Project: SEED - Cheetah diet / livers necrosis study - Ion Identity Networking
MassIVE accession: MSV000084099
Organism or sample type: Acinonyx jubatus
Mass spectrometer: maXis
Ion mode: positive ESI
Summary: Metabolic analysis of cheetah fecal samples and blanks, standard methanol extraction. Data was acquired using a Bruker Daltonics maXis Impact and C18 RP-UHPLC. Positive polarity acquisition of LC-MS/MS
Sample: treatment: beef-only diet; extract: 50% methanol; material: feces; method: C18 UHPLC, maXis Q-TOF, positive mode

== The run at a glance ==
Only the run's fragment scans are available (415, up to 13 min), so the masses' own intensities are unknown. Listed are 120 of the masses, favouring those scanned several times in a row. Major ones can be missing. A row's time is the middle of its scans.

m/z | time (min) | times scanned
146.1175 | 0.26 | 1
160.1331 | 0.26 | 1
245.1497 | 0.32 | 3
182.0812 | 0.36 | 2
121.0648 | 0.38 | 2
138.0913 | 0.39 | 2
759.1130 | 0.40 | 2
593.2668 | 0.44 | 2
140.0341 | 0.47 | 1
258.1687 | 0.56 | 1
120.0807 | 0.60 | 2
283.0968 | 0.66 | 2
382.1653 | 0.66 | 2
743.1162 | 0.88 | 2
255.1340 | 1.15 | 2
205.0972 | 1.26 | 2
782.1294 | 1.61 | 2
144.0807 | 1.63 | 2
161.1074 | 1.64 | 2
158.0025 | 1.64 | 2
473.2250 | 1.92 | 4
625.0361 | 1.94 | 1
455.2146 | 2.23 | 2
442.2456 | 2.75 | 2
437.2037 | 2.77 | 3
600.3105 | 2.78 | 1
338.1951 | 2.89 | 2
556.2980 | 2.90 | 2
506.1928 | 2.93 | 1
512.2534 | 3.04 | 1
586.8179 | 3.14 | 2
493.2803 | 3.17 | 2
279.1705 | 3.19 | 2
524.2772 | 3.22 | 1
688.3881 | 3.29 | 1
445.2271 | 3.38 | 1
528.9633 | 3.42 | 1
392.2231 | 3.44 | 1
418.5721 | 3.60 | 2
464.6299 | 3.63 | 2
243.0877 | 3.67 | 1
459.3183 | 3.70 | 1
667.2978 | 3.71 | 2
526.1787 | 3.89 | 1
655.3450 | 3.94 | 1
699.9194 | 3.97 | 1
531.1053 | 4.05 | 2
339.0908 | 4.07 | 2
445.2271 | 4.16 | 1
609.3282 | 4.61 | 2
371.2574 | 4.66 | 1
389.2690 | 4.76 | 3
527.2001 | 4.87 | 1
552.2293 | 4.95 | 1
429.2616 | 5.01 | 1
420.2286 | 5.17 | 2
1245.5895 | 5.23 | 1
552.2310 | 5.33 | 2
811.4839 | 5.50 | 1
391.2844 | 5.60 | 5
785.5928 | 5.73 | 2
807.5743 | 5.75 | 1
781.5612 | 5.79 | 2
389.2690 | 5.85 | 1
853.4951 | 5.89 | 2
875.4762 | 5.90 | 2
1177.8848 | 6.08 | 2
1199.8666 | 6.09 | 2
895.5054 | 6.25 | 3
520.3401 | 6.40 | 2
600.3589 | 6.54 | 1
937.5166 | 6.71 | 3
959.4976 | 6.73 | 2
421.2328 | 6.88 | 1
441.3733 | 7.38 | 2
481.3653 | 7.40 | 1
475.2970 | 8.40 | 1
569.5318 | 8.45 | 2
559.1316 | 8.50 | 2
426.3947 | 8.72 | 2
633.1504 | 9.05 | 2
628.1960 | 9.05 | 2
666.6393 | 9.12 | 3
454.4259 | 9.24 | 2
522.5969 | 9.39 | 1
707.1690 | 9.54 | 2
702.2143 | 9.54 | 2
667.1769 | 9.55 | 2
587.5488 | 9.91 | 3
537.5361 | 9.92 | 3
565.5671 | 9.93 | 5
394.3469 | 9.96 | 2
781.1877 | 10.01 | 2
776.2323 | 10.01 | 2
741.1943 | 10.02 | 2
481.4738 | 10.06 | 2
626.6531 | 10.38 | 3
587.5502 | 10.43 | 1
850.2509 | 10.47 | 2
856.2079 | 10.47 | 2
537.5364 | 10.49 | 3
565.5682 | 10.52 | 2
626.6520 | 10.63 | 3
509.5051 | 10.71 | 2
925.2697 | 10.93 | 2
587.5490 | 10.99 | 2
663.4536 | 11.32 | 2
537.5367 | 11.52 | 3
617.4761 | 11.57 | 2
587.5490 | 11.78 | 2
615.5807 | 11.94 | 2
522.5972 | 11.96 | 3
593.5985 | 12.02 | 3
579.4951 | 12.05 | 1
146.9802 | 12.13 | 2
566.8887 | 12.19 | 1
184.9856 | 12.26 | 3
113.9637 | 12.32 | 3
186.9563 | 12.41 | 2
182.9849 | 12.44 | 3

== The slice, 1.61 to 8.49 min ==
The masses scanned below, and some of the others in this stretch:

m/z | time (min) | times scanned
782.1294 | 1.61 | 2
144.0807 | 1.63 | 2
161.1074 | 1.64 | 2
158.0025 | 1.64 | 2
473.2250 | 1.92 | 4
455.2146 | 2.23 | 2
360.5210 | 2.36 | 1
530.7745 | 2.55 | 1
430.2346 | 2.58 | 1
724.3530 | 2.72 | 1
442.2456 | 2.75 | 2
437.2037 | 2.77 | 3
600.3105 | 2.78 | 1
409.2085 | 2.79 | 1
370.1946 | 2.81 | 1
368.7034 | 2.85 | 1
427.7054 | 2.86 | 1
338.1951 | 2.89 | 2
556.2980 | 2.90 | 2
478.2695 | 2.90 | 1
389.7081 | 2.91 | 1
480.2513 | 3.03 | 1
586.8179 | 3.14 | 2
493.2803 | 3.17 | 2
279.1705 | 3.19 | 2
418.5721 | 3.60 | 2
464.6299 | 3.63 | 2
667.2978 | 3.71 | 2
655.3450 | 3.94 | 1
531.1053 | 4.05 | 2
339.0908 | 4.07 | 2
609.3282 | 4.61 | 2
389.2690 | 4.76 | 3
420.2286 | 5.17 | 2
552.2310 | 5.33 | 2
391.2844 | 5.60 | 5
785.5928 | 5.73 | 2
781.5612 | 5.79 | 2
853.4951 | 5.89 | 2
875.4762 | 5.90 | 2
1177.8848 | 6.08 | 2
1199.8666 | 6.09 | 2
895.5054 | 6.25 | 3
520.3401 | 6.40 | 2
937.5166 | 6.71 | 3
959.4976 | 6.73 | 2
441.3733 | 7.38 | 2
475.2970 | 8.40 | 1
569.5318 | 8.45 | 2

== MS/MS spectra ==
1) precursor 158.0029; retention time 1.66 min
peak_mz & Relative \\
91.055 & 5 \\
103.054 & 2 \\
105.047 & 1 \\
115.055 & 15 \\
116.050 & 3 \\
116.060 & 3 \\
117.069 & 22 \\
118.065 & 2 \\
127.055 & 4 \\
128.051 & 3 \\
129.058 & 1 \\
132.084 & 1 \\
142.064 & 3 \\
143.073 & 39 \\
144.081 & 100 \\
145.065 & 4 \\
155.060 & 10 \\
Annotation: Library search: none. Formula: undetermined.

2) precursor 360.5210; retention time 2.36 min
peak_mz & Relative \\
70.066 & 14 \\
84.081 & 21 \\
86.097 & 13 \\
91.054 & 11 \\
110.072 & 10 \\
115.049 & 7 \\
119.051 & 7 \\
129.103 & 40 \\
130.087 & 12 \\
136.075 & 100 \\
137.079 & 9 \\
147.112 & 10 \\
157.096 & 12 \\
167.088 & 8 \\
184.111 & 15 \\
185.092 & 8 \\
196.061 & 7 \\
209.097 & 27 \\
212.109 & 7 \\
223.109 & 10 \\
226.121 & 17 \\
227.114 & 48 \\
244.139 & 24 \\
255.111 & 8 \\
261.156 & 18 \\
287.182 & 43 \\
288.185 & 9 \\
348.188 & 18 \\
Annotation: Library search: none. Formula: undetermined. Small ions: 136.075 C8H10NO+, 130.087 C6H12NO2+, 91.054 C7H7+, 86.097 C5H12N+, 84.081 C5H10N+. Possible markers: 136.075 (tyrosine immonium), 84.081 (lysine or pipecolate immonium).

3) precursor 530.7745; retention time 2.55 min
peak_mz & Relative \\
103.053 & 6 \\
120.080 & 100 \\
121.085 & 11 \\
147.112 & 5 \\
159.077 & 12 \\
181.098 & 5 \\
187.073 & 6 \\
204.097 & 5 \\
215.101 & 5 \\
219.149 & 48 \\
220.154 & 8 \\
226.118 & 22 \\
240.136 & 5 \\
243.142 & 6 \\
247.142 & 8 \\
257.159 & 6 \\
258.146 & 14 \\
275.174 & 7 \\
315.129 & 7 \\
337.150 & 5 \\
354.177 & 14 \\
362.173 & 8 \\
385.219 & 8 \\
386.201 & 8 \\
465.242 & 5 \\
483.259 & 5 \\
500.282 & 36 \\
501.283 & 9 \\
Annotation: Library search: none. Formula: undetermined. Small ions: 159.077 C6H11N2O3+, 120.080 C8H10N+. Possible markers: 120.080 (phenylalanine immonium).

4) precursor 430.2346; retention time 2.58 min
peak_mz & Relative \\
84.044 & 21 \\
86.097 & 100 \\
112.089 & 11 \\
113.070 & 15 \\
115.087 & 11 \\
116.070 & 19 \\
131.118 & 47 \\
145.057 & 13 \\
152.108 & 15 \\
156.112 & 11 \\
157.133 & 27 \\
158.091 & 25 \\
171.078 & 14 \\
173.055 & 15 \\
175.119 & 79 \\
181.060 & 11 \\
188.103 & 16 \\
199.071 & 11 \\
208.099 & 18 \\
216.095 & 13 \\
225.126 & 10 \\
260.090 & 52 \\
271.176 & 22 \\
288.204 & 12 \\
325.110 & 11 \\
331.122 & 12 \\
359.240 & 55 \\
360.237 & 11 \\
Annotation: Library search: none. Formula: undetermined. Small ions: 173.055 C6H9N2O4+, 131.118 C6H15N2O+, 116.070 C5H10NO2+, 115.087 C5H11N2O+, 86.097 C5H12N+, 84.044 C4H6NO+. Possible markers: 86.097 (leucine or isoleucine immonium), 84.044 (glutamate or glutamine fragment).

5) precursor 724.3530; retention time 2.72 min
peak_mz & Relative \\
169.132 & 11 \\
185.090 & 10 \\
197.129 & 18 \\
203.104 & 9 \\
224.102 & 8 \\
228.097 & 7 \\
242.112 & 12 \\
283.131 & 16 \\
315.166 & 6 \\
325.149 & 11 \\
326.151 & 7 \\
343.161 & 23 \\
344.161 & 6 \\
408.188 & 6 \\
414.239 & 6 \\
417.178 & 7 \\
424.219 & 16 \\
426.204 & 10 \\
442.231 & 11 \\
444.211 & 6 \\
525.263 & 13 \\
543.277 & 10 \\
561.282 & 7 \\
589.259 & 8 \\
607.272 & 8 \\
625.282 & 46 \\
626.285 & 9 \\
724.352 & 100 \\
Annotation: C32H50N7O12+; most likely C32H49N7O12 as [M+H]+. No structure assigned. A better scan would help confirm this. (p = 0.82).
Candidates for C32H49N7O12 [M+H]+, with the chance of each:
- CC(C)C(N)C(=O)N1CCCC1C(=O)NC(CO)C(=O)NCC(=O)NC(C(=O)NC(C(=O)NC(Cc1ccc(O)cc1)C(=O)O)C(C)O)C(C)O (in silico), p=0.15
- other, p=0.85
Assigned peaks:
- 724.352 precursor
- 625.282 C27H41N6O11+ (C5H9NO lost)
- 607.272 C27H39N6O10+
- 589.259 C24H39N5O12+•
- 543.277 C23H39N6O9+
- 525.263 C20H39N5O11+•
- 442.231 C19H32N5O7+
- 426.204 C23H28N3O5+
- 414.239 C23H32N3O4+
- 408.188 C18H26N5O6+
- 326.151 C20H22O4+•
- 325.149 C13H25O9+
- 283.131 C14H15N6O+
- 242.112 C8H14N6O3+•
- 228.097 C7H12N6O3+•
- 224.102 C10H14N3O3+
- 203.104 C9H11N6+
- 197.129 C10H17N2O2+
- 185.090 C6H11N5O2+•

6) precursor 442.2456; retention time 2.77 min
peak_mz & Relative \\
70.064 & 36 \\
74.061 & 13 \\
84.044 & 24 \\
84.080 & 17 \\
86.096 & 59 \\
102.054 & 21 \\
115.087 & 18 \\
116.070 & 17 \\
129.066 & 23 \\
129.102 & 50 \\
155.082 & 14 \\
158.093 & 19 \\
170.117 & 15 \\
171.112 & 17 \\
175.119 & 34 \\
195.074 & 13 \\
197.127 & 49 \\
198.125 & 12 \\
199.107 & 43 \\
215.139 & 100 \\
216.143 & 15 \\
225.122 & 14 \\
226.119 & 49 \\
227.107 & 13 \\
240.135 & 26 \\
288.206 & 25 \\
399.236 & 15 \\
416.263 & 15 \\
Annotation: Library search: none. Formula: undetermined. Small ions: 170.117 C9H16NO2+, 158.093 C6H12N3O2+, 129.102 C6H13N2O+, 129.066 C5H9N2O2+, 116.070 C5H10NO2+, 86.096 C5H12N+, 84.044 C4H6NO+, 74.061 C3H8NO+. Possible markers: 86.096 (leucine or isoleucine immonium), 84.044 (glutamate or glutamine fragment).

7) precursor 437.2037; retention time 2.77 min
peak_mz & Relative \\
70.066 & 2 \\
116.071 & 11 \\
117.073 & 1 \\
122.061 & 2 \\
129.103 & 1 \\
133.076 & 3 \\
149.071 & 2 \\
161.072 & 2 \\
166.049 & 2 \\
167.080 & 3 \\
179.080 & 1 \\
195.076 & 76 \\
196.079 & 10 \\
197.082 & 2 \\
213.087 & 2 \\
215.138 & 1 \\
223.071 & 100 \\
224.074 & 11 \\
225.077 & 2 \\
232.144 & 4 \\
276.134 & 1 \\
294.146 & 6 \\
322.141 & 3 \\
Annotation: Ion formula probably C20H29N4O7+. (p = 0.58).
Assigned peaks:
- 294.146 C14H20N3O4+
- 223.071 C10H11N2O4+
- 195.076 C9H11N2O3+
- 116.071 C5H10NO2+

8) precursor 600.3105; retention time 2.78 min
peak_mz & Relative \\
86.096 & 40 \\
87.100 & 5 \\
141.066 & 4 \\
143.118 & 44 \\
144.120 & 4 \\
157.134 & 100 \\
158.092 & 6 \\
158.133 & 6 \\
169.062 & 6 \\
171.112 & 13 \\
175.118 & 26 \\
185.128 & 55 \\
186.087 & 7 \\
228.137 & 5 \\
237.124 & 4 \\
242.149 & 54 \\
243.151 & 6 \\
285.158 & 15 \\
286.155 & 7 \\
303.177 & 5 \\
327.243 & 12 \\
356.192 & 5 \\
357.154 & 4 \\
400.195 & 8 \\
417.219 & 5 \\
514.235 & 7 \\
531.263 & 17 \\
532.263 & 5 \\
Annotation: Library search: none. Formula: undetermined. Small ions: 157.134 C8H17N2O+, 143.118 C7H15N2O+, 86.096 C5H12N+. Possible markers: 86.096 (leucine or isoleucine immonium).

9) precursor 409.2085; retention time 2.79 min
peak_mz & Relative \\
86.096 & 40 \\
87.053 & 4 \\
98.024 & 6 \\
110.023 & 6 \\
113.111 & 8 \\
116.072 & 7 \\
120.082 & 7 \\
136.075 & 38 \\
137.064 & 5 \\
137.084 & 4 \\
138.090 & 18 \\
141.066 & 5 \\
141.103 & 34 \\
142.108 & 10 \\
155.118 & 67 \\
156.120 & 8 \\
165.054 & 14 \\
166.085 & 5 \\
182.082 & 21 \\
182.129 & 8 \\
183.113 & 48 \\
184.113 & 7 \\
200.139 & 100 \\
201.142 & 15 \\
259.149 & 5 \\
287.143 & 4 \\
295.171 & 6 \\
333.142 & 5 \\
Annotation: Tentatively Asn-Leu-Tyr, CC(C)CC(NC(=O)C(N)CC(N)=O)C(=O)NC(Cc1ccc(O)cc1)C(=O)O or a related isomer (C19H28N4O6, [M+H]+). (p = 0.52).
Candidates for C19H28N4O6 [M+H]+, with the chance of each:
- Asn-Leu-Tyr, CC(C)CC(NC(=O)C(N)CC(N)=O)C(=O)NC(Cc1ccc(O)cc1)C(=O)O, p=0.42
- Asn-Ile-Tyr, CCC(C)C(NC(=O)C(N)CC(N)=O)C(=O)NC(Cc1ccc(O)cc1)C(=O)O, p=0.10
- other, p=0.48
Assigned peaks:
- 200.139 C9H18N3O2+
- 183.113 C9H15N2O2+
- 182.129 C9H16N3O+
- 165.054 C7H7N3O2+•
- 155.118 C8H15N2O+
- 141.103 C7H13N2O+
- 141.066 C6H9N2O2+
- 138.090 C6H10N4+•
- 136.075 C8H10NO+
- 110.023 C5H4NO2+
- 98.024 C4H4NO2+
- 86.096 C5H12N+

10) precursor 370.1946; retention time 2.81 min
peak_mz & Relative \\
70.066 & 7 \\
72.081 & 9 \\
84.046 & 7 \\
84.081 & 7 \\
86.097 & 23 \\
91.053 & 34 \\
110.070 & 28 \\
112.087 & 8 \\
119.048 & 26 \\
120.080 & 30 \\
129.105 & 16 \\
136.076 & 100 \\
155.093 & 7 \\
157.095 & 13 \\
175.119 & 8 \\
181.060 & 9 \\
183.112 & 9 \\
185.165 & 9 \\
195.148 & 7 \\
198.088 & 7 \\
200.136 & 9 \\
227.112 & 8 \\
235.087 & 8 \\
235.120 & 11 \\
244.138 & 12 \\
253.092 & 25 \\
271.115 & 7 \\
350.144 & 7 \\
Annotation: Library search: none. Formula: undetermined. Small ions: 155.093 C6H11N4O+, 136.076 C8H10NO+, 112.087 C5H10N3+, 84.081 C5H10N+, 72.081 C4H10N+, 70.066 C4H8N+. Possible markers: 136.076 (tyrosine immonium).

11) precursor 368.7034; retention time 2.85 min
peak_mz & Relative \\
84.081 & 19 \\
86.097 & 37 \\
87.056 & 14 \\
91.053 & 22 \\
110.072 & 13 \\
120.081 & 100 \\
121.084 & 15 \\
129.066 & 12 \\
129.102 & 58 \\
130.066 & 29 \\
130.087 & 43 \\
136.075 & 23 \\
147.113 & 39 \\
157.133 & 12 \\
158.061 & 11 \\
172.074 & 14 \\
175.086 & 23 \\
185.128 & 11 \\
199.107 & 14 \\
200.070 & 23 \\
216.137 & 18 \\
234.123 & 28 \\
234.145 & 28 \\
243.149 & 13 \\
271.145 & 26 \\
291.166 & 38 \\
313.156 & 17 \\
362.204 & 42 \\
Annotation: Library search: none. Formula: undetermined. Small ions: 157.133 C8H17N2O+, 147.113 C6H15N2O2+, 136.075 C8H10NO+, 129.102 C6H13N2O+, 129.066 C5H9N2O2+, 120.081 C8H10N+, 110.072 C5H8N3+, 87.056 C3H7N2O+, 84.081 C5H10N+. Possible markers: 136.075 (tyrosine immonium), 120.081 (phenylalanine immonium), 84.081 (lysine or pipecolate immonium).

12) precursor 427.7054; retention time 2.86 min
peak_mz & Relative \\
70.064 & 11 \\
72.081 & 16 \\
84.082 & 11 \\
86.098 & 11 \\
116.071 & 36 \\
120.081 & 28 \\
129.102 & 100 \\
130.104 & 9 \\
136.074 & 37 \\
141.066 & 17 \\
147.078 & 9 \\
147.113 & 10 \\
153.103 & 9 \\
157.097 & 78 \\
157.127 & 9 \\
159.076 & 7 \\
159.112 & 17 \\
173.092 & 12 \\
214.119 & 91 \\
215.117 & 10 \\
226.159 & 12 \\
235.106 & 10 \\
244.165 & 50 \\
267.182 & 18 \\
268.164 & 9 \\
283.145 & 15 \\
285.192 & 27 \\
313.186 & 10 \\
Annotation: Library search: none. Formula: undetermined. Small ions: 173.092 C7H13N2O3+, 159.076 C6H11N2O3+, 157.097 C7H13N2O2+, 147.113 C6H15N2O2+, 141.066 C6H9N2O2+, 129.102 C6H13N2O+, 120.081 C8H10N+, 72.081 C4H10N+. Possible markers: 120.081 (phenylalanine immonium).

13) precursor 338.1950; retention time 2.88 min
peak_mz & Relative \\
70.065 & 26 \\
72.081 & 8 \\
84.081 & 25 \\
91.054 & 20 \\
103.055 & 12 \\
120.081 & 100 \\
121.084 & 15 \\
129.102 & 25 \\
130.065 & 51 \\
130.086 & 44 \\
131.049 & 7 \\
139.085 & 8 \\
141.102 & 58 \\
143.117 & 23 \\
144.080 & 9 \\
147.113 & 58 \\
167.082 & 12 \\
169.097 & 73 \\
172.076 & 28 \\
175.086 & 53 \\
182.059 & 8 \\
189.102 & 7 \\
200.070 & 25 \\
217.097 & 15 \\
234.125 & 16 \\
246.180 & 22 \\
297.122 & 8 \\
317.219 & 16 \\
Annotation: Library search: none. Formula: undetermined. Small ions: 147.113 C6H15N2O2+, 144.080 C10H10N+, 143.117 C7H15N2O+, 141.102 C7H13N2O+, 130.086 C6H12NO2+, 130.065 C9H8N+, 129.102 C6H13N2O+, 120.081 C8H10N+, 103.055 C8H7+, 91.054 C7H7+, 84.081 C5H10N+, 72.081 C4H10N+, 70.065 C4H8N+. Possible markers: 130.065 (indole methylene), 120.081 (phenylalanine immonium), 91.054 (benzyl or tropylium).

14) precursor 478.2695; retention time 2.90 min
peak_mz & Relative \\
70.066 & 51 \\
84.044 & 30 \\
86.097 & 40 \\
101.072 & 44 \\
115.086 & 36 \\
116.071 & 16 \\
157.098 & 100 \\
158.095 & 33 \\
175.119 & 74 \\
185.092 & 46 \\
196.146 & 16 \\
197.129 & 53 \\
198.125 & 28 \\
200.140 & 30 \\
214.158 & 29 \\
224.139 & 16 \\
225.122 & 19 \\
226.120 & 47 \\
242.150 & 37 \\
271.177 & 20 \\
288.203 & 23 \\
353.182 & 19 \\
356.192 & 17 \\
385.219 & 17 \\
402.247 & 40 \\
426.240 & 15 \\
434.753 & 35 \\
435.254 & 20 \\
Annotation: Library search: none. Formula: undetermined. Small ions: 157.098 C7H13N2O2+, 116.071 C5H10NO2+, 115.086 C5H11N2O+, 101.072 C4H9N2O+, 86.097 C5H12N+, 84.044 C4H6NO+. Possible markers: 86.097 (leucine or isoleucine immonium), 84.044 (glutamate or glutamine fragment).

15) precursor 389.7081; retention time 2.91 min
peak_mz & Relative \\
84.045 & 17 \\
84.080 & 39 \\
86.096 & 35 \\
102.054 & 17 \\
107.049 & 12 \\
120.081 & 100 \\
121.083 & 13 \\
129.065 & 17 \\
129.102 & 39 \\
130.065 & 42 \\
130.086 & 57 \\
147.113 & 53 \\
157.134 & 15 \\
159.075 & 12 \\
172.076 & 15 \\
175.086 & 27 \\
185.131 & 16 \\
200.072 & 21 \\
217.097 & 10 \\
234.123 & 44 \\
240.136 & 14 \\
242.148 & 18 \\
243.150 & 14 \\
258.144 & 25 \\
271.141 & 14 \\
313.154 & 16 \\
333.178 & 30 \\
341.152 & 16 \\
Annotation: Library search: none. Formula: undetermined. Small ions: 157.134 C8H17N2O+, 147.113 C6H15N2O2+, 130.065 C9H8N+, 120.081 C8H10N+. Possible markers: 130.065 (indole methylene), 120.081 (phenylalanine immonium).

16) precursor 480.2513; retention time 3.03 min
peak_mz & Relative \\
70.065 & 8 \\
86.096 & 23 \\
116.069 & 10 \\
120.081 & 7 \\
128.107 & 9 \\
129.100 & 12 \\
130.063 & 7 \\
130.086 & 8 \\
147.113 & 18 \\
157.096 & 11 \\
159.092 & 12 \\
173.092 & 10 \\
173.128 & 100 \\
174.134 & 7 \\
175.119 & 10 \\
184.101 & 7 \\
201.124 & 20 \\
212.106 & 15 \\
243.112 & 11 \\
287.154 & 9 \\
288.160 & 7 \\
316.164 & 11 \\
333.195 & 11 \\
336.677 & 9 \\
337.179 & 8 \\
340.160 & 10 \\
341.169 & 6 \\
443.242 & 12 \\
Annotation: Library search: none. Formula: undetermined. Small ions: 173.128 C8H17N2O2+, 173.092 C7H13N2O3+, 159.092 C10H11N2+, 147.113 C6H15N2O2+, 130.086 C6H12NO2+, 120.081 C8H10N+, 70.065 C4H8N+.

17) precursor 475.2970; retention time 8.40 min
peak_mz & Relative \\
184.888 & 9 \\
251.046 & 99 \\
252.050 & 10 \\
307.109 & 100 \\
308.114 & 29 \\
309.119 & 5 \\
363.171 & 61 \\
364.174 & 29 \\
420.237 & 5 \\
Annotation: C28H44O4P+; most likely C28H43O4P as [M+H]+. No structure assigned.

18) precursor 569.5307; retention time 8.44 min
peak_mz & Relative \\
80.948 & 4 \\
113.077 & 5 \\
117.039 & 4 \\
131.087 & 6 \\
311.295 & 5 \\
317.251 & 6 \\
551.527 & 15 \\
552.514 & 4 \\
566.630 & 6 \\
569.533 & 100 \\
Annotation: Likely inorganic or metal-containing ion. A better scan would help confirm this. (p = 0.78)

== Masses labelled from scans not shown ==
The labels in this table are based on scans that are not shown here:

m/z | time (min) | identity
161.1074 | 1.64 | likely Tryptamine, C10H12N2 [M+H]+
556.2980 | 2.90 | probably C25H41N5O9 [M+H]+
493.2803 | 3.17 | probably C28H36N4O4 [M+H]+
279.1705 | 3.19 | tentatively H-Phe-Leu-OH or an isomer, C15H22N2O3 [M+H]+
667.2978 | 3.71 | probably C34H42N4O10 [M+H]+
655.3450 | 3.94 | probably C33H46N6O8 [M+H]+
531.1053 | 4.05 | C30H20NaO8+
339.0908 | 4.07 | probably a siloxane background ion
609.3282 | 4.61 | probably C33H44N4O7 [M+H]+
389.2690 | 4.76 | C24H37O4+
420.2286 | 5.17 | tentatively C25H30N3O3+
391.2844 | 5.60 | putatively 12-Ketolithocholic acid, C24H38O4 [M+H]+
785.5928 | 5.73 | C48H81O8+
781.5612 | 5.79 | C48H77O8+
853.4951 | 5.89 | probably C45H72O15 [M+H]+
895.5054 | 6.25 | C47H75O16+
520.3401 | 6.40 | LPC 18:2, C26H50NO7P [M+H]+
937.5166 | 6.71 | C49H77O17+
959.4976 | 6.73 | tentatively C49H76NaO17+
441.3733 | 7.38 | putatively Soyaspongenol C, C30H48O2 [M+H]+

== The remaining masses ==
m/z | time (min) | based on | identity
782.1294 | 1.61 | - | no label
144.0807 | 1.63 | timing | probably [M+H-NH3]+ of the molecule that gives 161.1074 (likely Tryptamine)
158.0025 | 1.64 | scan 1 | no label
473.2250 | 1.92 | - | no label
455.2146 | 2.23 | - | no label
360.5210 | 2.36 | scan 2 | no label
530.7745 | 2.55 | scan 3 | no label
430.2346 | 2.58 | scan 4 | no label
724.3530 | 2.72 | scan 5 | probably C32H49N7O12 [M+H]+
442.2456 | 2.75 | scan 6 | no label
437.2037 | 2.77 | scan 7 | tentatively C20H29N4O7+
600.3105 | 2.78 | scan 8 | no label
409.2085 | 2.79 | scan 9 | tentatively Asn-Leu-Tyr or an isomer, C19H28N4O6 [M+H]+
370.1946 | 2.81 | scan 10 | no label
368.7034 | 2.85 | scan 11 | no label
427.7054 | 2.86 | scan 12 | no label
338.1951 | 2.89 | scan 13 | no label
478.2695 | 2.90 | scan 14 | no label
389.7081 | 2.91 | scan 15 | no label
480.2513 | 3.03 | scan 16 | no label
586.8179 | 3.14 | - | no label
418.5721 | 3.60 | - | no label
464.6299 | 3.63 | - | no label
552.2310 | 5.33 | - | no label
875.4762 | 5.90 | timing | probably [M+Na]+ of the molecule that gives 853.4951 (C45H72O15)
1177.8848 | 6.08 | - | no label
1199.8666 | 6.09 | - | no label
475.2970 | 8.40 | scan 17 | probably C28H43O4P [M+H]+
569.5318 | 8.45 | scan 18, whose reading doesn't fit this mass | no label

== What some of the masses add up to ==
- At 1.64 min, 2 masses probably come from one molecule, likely Tryptamine (C10H12N2): 161.1074 [M+H]+ and 144.0807 [M+H-NH3]+.
- At 5.89 min, 2 masses probably come from one molecule, C45H72O15: 853.4951 [M+H]+ and 875.4762 [M+Na]+.